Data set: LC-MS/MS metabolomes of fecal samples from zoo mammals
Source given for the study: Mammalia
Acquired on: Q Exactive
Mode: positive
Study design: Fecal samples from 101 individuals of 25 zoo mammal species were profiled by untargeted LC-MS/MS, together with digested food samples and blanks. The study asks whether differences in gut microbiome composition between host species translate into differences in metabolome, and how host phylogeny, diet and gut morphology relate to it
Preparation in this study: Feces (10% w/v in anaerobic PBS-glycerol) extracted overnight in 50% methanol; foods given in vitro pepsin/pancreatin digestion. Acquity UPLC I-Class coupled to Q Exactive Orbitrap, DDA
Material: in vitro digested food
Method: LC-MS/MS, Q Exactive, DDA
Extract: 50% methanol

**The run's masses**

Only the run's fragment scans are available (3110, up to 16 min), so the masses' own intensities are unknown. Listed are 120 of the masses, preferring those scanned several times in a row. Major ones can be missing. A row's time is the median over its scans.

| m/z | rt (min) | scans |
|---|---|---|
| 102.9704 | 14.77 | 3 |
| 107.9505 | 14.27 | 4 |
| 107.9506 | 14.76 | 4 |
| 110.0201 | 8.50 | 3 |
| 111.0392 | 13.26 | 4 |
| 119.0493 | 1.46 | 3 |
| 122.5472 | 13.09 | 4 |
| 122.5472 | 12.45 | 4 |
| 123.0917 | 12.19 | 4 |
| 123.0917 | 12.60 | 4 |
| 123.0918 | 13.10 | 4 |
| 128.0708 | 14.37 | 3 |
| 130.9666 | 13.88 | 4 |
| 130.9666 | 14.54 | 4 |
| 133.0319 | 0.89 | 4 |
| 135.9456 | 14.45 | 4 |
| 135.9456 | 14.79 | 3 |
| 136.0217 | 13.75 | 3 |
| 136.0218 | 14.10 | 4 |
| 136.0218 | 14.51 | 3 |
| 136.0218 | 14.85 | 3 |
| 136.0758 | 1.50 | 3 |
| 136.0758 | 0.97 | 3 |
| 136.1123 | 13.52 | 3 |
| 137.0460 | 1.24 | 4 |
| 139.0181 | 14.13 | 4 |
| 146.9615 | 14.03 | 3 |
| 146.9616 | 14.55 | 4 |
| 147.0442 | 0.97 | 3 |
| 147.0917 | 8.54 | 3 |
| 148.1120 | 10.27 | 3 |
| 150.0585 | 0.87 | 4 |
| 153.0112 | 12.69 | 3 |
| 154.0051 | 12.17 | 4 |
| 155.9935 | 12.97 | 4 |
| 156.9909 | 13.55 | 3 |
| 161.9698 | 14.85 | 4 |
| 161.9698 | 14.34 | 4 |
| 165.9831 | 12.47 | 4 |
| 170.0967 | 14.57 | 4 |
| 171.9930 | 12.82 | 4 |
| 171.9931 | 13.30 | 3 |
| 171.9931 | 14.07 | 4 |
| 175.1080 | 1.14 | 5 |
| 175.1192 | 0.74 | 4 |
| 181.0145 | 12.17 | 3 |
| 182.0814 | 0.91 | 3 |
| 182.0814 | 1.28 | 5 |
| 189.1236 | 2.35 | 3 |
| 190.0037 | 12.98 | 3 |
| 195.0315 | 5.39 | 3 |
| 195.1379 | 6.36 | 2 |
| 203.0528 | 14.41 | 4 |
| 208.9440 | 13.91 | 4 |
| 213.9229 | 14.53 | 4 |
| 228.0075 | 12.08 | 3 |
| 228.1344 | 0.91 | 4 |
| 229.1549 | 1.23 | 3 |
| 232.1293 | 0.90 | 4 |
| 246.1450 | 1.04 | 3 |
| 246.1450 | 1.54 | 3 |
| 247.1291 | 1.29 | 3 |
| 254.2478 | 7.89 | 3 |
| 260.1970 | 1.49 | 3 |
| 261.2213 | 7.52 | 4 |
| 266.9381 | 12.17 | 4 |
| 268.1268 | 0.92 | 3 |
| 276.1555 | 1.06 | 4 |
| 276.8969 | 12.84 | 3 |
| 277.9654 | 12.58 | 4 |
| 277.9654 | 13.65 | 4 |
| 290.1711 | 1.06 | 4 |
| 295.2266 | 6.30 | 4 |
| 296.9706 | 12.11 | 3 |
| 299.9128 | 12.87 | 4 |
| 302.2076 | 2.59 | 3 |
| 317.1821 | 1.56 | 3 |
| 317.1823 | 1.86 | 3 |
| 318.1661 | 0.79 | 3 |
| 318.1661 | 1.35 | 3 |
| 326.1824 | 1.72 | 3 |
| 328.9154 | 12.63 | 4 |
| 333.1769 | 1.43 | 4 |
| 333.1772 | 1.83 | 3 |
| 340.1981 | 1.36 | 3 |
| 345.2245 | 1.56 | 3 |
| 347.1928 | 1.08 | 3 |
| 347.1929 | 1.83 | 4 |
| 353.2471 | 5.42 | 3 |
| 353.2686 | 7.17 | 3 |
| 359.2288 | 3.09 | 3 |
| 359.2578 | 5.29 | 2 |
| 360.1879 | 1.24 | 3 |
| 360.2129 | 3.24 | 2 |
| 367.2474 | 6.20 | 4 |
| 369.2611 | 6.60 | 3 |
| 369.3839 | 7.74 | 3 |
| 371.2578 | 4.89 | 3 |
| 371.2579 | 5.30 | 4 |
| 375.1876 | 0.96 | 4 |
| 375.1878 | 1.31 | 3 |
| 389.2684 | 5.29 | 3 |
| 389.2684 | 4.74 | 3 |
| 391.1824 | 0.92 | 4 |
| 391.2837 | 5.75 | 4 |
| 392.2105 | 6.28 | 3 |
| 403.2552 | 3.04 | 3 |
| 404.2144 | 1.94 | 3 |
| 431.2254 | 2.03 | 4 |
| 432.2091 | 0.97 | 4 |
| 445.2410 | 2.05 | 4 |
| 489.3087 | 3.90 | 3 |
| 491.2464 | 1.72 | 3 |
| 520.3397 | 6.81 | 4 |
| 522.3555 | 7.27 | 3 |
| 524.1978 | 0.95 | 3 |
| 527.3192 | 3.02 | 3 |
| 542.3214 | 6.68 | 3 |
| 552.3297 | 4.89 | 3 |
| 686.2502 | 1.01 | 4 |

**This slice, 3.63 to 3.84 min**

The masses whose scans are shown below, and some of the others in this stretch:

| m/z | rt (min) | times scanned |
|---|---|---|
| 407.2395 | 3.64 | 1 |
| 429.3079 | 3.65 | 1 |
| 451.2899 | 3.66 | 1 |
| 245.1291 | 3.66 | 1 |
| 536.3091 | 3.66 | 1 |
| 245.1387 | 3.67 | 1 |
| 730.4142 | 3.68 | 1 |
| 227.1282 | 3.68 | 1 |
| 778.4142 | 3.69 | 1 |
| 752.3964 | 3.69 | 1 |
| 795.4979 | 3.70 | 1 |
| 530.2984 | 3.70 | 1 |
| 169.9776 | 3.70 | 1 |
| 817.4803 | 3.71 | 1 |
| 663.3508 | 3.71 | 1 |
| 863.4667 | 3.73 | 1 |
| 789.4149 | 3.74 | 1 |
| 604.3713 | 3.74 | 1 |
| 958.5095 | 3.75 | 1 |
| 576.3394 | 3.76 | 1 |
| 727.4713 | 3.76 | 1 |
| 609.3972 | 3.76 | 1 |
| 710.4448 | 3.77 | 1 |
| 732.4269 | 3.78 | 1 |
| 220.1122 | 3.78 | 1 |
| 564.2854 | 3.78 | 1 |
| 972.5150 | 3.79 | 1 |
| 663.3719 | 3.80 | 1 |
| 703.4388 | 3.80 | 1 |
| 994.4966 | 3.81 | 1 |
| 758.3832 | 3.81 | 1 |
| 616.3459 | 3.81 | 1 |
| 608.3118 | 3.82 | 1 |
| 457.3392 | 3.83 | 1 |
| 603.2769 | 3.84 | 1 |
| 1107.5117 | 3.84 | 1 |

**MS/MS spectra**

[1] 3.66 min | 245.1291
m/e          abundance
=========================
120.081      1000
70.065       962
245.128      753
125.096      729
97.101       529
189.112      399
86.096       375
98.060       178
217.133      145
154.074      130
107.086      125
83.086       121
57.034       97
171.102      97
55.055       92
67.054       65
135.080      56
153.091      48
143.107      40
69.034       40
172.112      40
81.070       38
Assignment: Likely cyclo(L-Phe-D-Pro), O=C1NC(Cc2ccccc2)C(=O)N2CCCC12 or a close isomer (C14H16N2O2, [M+H]+).
Possible structures for C14H16N2O2 [M+H]+ (probability): cyclo(L-Phe-D-Pro), O=C1NC(Cc2ccccc2)C(=O)N2CCCC12: 49% | O=C1NC(=O)C(Cc2ccccc2)N2CCCC12: 3% | other: 48%
Fragment ions: 55.055 C4H7+ | 57.034 C3H5O+ | 67.054 C5H7+ | 69.034 C4H5O+ | 70.065 C4H8N+ | 83.086 C6H11+ | 86.096 C5H12N+ | 97.101 C7H13+ | 98.060 C5H8NO+ | 107.086 C8H11+ | 120.081 C8H10N+ | 125.096 C8H13O+ | 135.080 C9H11O+ | 153.091 C9H13O2+ loss of C5H4N2 | 154.074 C7H10N2O2+• | 217.133 C13H17N2O+ loss of CO | 245.128 C14H17N2O2+ (precursor)

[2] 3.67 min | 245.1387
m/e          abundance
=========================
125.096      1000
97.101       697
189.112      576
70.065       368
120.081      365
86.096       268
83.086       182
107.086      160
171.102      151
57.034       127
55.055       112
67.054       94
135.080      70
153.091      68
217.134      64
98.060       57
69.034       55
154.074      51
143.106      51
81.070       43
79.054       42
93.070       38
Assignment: Mass differences fit C6H10O5 to 83.086. Fragments with one fitting formula: 171.102 C9H15O3+, 153.091 C9H13O2+, 143.106 C8H15O2+, 125.096 C8H13O+, 120.081 C8H10N+, 107.086 C8H11+, 98.060 C5H8NO+, 97.101 C7H13+, 86.096 C5H12N+, 83.086 C6H11+, 70.065 C4H8N+, 69.034 C4H5O+, 67.054 C5H7+, 57.034 C3H5O+, 55.055 C4H7+. No confident formula. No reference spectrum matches.

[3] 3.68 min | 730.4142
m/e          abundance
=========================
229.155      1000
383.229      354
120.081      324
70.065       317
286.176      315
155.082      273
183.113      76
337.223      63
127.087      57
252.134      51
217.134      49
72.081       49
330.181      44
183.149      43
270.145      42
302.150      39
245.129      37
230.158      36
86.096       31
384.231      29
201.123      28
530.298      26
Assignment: Fragments with one fitting formula: 155.082 C7H11N2O2+, 127.087 C6H11N2O+, 120.081 C8H10N+, 70.065 C4H8N+. No confident formula. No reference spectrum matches.

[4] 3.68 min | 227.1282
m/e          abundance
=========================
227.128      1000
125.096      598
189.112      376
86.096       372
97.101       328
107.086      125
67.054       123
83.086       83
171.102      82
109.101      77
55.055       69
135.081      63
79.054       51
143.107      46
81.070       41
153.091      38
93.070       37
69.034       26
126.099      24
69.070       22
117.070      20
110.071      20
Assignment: Fragments with one fitting formula: 171.102 C9H15O3+, 153.091 C9H13O2+, 143.107 C8H15O2+, 135.081 C9H11O+, 125.096 C8H13O+, 109.101 C8H13+, 107.086 C8H11+, 97.101 C7H13+, 93.070 C7H9+, 86.096 C5H12N+, 83.086 C6H11+, 81.070 C6H9+, 79.054 C6H7+, 67.054 C5H7+, 55.055 C4H7+. No confident formula. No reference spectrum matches.

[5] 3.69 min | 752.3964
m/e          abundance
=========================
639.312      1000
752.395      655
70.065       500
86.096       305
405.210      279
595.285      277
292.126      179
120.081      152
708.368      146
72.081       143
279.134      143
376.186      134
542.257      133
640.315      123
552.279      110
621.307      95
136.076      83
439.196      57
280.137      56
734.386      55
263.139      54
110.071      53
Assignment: Fragments with one fitting formula: 136.076 C8H10NO+, 120.081 C8H10N+, 110.071 C5H8N3+, 86.096 C5H12N+, 72.081 C4H10N+, 70.065 C4H8N+. Ranked ion formulas (unconfirmed): C37H58N3O13+, score 0.13. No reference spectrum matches.

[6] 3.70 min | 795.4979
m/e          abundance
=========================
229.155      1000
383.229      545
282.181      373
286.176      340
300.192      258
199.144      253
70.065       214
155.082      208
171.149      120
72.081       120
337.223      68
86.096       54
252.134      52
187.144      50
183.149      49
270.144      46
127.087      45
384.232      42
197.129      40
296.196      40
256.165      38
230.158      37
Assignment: Fragments with one fitting formula: 171.149 C9H19N2O+, 155.082 C7H11N2O2+, 86.096 C5H12N+, 72.081 C4H10N+, 70.065 C4H8N+. No confident formula. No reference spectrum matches.

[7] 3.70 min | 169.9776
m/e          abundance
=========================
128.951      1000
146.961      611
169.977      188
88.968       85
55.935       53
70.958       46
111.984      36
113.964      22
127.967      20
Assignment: Likely inorganic or metal-containing ion.

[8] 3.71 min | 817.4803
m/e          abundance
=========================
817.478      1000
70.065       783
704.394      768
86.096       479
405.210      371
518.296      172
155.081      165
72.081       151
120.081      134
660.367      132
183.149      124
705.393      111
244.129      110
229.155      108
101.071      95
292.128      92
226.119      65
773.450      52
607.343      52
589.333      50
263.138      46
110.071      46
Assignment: Fragments with one fitting formula: 155.081 C7H11N2O2+, 120.081 C8H10N+, 110.071 C5H8N3+, 101.071 C4H9N2O+, 86.096 C5H12N+, 72.081 C4H10N+, 70.065 C4H8N+. No confident formula. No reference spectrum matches.

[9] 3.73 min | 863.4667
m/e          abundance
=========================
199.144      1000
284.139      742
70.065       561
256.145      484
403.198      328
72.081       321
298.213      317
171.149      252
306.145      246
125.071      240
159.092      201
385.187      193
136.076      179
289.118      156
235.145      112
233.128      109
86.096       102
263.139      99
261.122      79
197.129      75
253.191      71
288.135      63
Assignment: Ion formula probably C44H63N8O10+.
Fragment ions: 70.065 C4H8N+ | 72.081 C4H10N+ | 86.096 C5H12N+ | 125.071 C6H9N2O+ | 136.076 C8H10NO+ | 159.092 C10H11N2+ | 171.149 C9H19N2O+ | 197.129 C10H17N2O2+ | 199.144 C10H19N2O2+ | 233.128 C13H17N2O2+ | 235.145 C13H19N2O2+ | 253.191 C14H25N2O2+ | 256.145 C15H18N3O+ | 263.139 C14H19N2O3+ | 284.139 C16H18N3O2+ | 288.135 C15H18N3O3+ | 289.118 C15H17N2O4+ | 298.213 C15H28N3O3+ | 306.145 C15H20N3O4+

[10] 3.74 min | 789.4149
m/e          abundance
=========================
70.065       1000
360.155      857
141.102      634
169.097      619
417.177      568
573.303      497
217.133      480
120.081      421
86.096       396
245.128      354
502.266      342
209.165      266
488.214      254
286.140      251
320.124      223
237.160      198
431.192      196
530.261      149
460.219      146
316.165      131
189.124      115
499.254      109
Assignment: Ion formula probably C37H57N8O11+.
Fragment ions: 70.065 C4H8N+ | 86.096 C5H12N+ | 120.081 C8H10N+ | 141.102 C7H13N2O+ | 169.097 C8H13N2O2+ | 189.124 C8H17N2O3+ | 209.165 C12H21N2O+ | 217.133 C13H17N2O+ | 237.160 C13H21N2O2+ | 245.128 C14H17N2O2+ | 286.140 C12H20N3O5+ | 316.165 C17H22N3O3+ | 320.124 C15H18N3O5+ | 360.155 C18H22N3O5+

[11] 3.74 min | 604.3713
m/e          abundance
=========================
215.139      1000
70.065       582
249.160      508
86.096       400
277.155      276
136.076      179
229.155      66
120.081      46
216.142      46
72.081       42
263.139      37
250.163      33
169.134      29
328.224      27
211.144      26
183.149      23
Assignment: Ion formula probably C31H50N5O7+. Class: Polypeptides.
Fragment ions: 70.065 C4H8N+ | 72.081 C4H10N+ | 86.096 C5H12N+ | 120.081 C8H10N+ | 136.076 C8H10NO+ | 215.139 C10H19N2O3+ | 229.155 C11H21N2O3+ | 249.160 C14H21N2O2+ | 277.155 C15H21N2O3+

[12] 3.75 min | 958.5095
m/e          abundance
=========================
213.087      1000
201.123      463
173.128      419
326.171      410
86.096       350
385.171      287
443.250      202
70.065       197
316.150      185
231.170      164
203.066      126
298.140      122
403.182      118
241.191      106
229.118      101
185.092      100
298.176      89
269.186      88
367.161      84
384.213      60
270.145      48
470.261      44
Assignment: Ion formula probably C42H72N9O16+.
Fragment ions: 70.065 C4H8N+ | 86.096 C5H12N+ | 173.128 C8H17N2O2+ | 185.092 C8H13N2O3+ | 201.123 C9H17N2O3+ | 203.066 C7H11N2O5+ | 213.087 C9H13N2O4+ | 229.118 C10H17N2O4+ | 231.170 C11H23N2O3+ | 241.191 C13H25N2O2+ | 269.186 C14H25N2O3+ | 270.145 C12H20N3O4+ | 298.140 C13H20N3O5+ | 298.176 C14H24N3O4+ | 316.150 C13H22N3O6+ | 326.171 C15H24N3O5+ | 384.213 C18H30N3O6+

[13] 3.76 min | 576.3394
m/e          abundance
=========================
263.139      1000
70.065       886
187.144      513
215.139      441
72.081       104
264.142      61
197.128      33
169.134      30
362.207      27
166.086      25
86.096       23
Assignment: Ion formula probably C29H46N5O7+. A better scan would help confirm this.
Fragment ions: 70.065 C4H8N+ | 72.081 C4H10N+ | 187.144 C9H19N2O2+ | 215.139 C10H19N2O3+ | 263.139 C14H19N2O3+

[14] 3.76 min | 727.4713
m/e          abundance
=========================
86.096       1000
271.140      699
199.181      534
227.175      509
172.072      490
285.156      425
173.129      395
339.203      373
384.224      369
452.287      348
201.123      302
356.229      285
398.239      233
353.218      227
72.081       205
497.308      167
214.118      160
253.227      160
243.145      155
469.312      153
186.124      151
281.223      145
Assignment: Ion formula probably C34H63N8O9+. This ion alone may not settle the call.
Fragment ions: 72.081 C4H10N+ | 86.096 C5H12N+ | 172.072 C6H10N3O3+ | 173.129 C8H17N2O2+ | 186.124 C8H16N3O2+ | 199.181 C11H23N2O+ | 201.123 C9H17N2O3+ | 214.118 C9H16N3O3+ | 227.175 C12H23N2O2+ | 243.145 C10H19N4O3+ | 253.227 C15H29N2O+ | 271.140 C11H19N4O4+ | 281.223 C16H29N2O2+ | 285.156 C12H21N4O4+ | 339.203 C16H27N4O4+ | 497.308 C23H41N6O6+

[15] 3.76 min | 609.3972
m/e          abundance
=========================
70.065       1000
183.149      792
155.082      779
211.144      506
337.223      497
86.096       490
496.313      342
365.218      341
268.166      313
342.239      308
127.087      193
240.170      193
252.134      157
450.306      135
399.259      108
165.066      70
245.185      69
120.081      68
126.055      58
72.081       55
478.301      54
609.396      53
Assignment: C30H53N6O7+; most likely C30H52N6O7 as [M+H]+. No structure assigned.
Fragment ions: 70.065 C4H8N+ | 72.081 C4H10N+ | 86.096 C5H12N+ | 120.081 C8H10N+ | 126.055 C6H8NO2+ | 127.087 C6H11N2O+ | 155.082 C7H11N2O2+ | 165.066 C8H9N2O2+ | 183.149 C10H19N2O+ | 211.144 C11H19N2O2+ | 240.170 C12H22N3O2+ | 245.185 C12H25N2O3+ | 252.134 C12H18N3O3+ | 268.166 C13H22N3O3+ | 342.239 C17H32N3O4+ | 365.218 C18H29N4O4+ | 399.259 C19H35N4O5+ | 450.306 C23H40N5O4+ | 478.301 C24H40N5O5+ | 496.313 C24H42N5O6+ | 609.396 C30H53N6O7+ (precursor)

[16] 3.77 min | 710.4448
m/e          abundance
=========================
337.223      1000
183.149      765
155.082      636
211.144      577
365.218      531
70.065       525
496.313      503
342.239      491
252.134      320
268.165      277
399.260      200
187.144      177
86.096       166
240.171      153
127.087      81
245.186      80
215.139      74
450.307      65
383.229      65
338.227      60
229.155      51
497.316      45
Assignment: Ion formula probably C34H60N7O9+.
Fragment ions: 70.065 C4H8N+ | 86.096 C5H12N+ | 127.087 C6H11N2O+ | 155.082 C7H11N2O2+ | 183.149 C10H19N2O+ | 187.144 C9H19N2O2+ | 211.144 C11H19N2O2+ | 215.139 C10H19N2O3+ | 229.155 C11H21N2O3+ | 240.171 C12H22N3O2+ | 245.186 C12H25N2O3+ | 252.134 C12H18N3O3+ | 268.165 C13H22N3O3+ | 342.239 C17H32N3O4+ | 496.313 C24H42N5O6+

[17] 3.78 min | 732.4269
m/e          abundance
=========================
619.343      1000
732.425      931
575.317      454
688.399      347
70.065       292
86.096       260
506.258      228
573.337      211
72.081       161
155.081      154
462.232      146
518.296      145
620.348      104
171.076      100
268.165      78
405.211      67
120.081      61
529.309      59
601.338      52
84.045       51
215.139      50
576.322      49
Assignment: Ion formula probably C34H59N7NaO9+. This ion alone may not settle the call.
Fragment ions: 70.065 C4H8N+ | 72.081 C4H10N+ | 84.045 C4H6NO+ | 86.096 C5H12N+ | 120.081 C8H10N+ | 155.081 C7H11N2O2+ | 171.076 C7H11N2O3+ | 215.139 C10H19N2O3+ | 268.165 C13H22N3O3+ | 573.337 C27H46N6NaO6+ | 575.317 C26H44N6NaO7+ | 688.399 C32H55N7NaO8+ loss of C2H4O | 732.425 C34H59N7NaO9+ (precursor)

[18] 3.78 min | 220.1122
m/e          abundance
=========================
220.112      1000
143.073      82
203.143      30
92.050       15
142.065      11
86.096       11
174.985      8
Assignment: [M+H]+ of C16H13N; a weak lead is N-Phenyl-1-naphthylamine, c1ccc(Nc2cccc3ccccc23)cc1 or something close to it.
Possible structures for C16H13N [M+H]+ (probability): N-Phenyl-1-naphthylamine, c1ccc(Nc2cccc3ccccc23)cc1: 34% | N-Phenyl-2-naphthylamine, c1ccc(Nc2ccc3ccccc3c2)cc1: 29% | other: 37%
Fragment ions: 92.050 C6H6N+ | 142.065 C10H8N+ loss of C6H6 | 143.073 C10H9N+• | 220.112 C16H14N+ (precursor)

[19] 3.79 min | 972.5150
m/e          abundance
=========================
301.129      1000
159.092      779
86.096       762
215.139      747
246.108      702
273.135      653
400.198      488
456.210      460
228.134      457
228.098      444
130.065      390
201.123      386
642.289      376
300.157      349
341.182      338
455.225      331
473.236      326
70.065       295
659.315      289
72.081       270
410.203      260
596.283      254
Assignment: Ion formula probably C45H70N11O13+.
Fragment ions: 70.065 C4H8N+ | 72.081 C4H10N+ | 86.096 C5H12N+ | 130.065 C9H8N+ | 159.092 C10H11N2+ | 201.123 C9H17N2O3+ | 215.139 C10H19N2O3+ | 228.098 C9H14N3O4+ | 228.134 C10H18N3O3+ | 246.108 C9H16N3O5+ | 273.135 C14H17N4O2+ | 300.157 C14H18N7O+ | 301.129 C15H17N4O3+

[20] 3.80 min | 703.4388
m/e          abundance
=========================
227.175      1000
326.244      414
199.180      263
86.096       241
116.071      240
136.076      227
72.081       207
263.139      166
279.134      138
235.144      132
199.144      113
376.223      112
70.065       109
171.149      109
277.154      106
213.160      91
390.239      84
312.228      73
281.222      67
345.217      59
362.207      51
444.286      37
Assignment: C36H59N6O8+; most likely C36H58N6O8 as [M+H]+. No structure assigned. Class: Carboxylic acids and derivatives.
Possible structures for C36H58N6O8 [M+H]+ (probability): CC(C)CC(N)C(=O)NC(CC(C)C)C(=O)NC(C(=O)NC(C(=O)NC(Cc1ccc(O)cc1)C(=O)N1CCCC1C(=O)O)C(C)C)C(C)C (in silico): 14% | other: 86%
Fragment ions: 70.065 C4H8N+ | 72.081 C4H10N+ | 86.096 C5H12N+ | 116.071 C5H10NO2+ | 136.076 C8H10NO+ | 171.149 C9H19N2O+ | 199.144 C10H19N2O2+ | 199.180 C11H23N2O+ | 213.160 C11H21N2O2+ | 227.175 C12H23N2O2+ | 235.144 C13H19N2O2+ | 263.139 C14H19N2O3+ | 277.154 C15H21N2O3+ | 279.134 C14H19N2O4+ | 281.222 C16H29N2O2+ | 312.228 C16H30N3O3+ | 326.244 C17H32N3O3+ | 345.217 C20H29N2O3+ | 362.207 C19H28N3O4+ | 376.223 C20H30N3O4+ | 390.239 C21H32N3O4+

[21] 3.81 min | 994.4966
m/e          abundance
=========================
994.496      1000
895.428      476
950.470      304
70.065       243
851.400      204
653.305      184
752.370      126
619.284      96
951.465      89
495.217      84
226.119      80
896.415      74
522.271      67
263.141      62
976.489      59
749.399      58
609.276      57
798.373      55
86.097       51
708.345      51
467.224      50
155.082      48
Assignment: Mass differences fit H2O to 976.489. Fragments with one fitting formula: 155.082 C7H11N2O2+, 86.097 C5H12N+, 70.065 C4H8N+. No confident formula. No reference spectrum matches.

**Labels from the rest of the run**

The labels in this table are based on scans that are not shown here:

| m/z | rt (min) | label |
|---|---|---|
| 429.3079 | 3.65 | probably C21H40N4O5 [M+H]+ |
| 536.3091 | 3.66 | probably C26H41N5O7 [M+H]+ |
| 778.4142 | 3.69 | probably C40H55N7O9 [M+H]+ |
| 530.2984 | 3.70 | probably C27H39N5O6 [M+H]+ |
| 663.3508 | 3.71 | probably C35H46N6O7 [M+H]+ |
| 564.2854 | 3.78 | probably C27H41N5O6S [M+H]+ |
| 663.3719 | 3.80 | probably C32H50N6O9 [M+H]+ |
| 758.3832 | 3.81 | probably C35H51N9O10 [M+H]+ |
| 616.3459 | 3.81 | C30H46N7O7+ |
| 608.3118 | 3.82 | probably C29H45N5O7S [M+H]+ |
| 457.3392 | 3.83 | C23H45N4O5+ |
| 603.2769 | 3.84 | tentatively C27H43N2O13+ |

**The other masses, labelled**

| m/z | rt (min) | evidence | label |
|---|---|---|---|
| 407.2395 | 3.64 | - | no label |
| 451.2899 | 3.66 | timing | probably [M+Na]+ of the molecule that gives 429.3079 (C21H40N4O5) |
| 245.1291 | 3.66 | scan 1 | likely cyclo(L-Phe-D-Pro) or an isomer, C14H16N2O2 [M+H]+ |
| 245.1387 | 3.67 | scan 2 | no label |
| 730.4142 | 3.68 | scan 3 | no label |
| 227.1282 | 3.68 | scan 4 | no label |
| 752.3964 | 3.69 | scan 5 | no label |
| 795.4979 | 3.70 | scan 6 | no label |
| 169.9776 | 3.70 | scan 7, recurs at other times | probably an inorganic or metal-containing ion (perhaps background, or a peak's tail) |
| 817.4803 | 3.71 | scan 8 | no label |
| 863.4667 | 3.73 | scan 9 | tentatively C44H63N8O10+ |
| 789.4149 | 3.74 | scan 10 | tentatively C37H57N8O11+ |
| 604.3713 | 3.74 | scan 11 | tentatively C31H50N5O7+ |
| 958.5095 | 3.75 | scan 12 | tentatively C42H72N9O16+ |
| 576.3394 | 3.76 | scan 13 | tentatively C29H46N5O7+ |
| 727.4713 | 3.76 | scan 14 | tentatively C34H63N8O9+ |
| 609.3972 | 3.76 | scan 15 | probably C30H52N6O7 [M+H]+ |
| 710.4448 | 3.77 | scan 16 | tentatively C34H60N7O9+ |
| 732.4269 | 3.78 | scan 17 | tentatively C34H59N7NaO9+ |
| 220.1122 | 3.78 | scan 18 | tentatively N-Phenyl-1-naphthylamine or an isomer, C16H13N [M+H]+, usually a lab contaminant |
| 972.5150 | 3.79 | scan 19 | tentatively C45H70N11O13+ |
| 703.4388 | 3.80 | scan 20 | probably C36H58N6O8 [M+H]+ |
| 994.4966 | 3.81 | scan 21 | no label |
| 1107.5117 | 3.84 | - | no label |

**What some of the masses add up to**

- At 3.65 min, 2 masses probably come from one molecule, C21H40N4O5: 429.3079 [M+H]+ and 451.2899 [M+Na]+.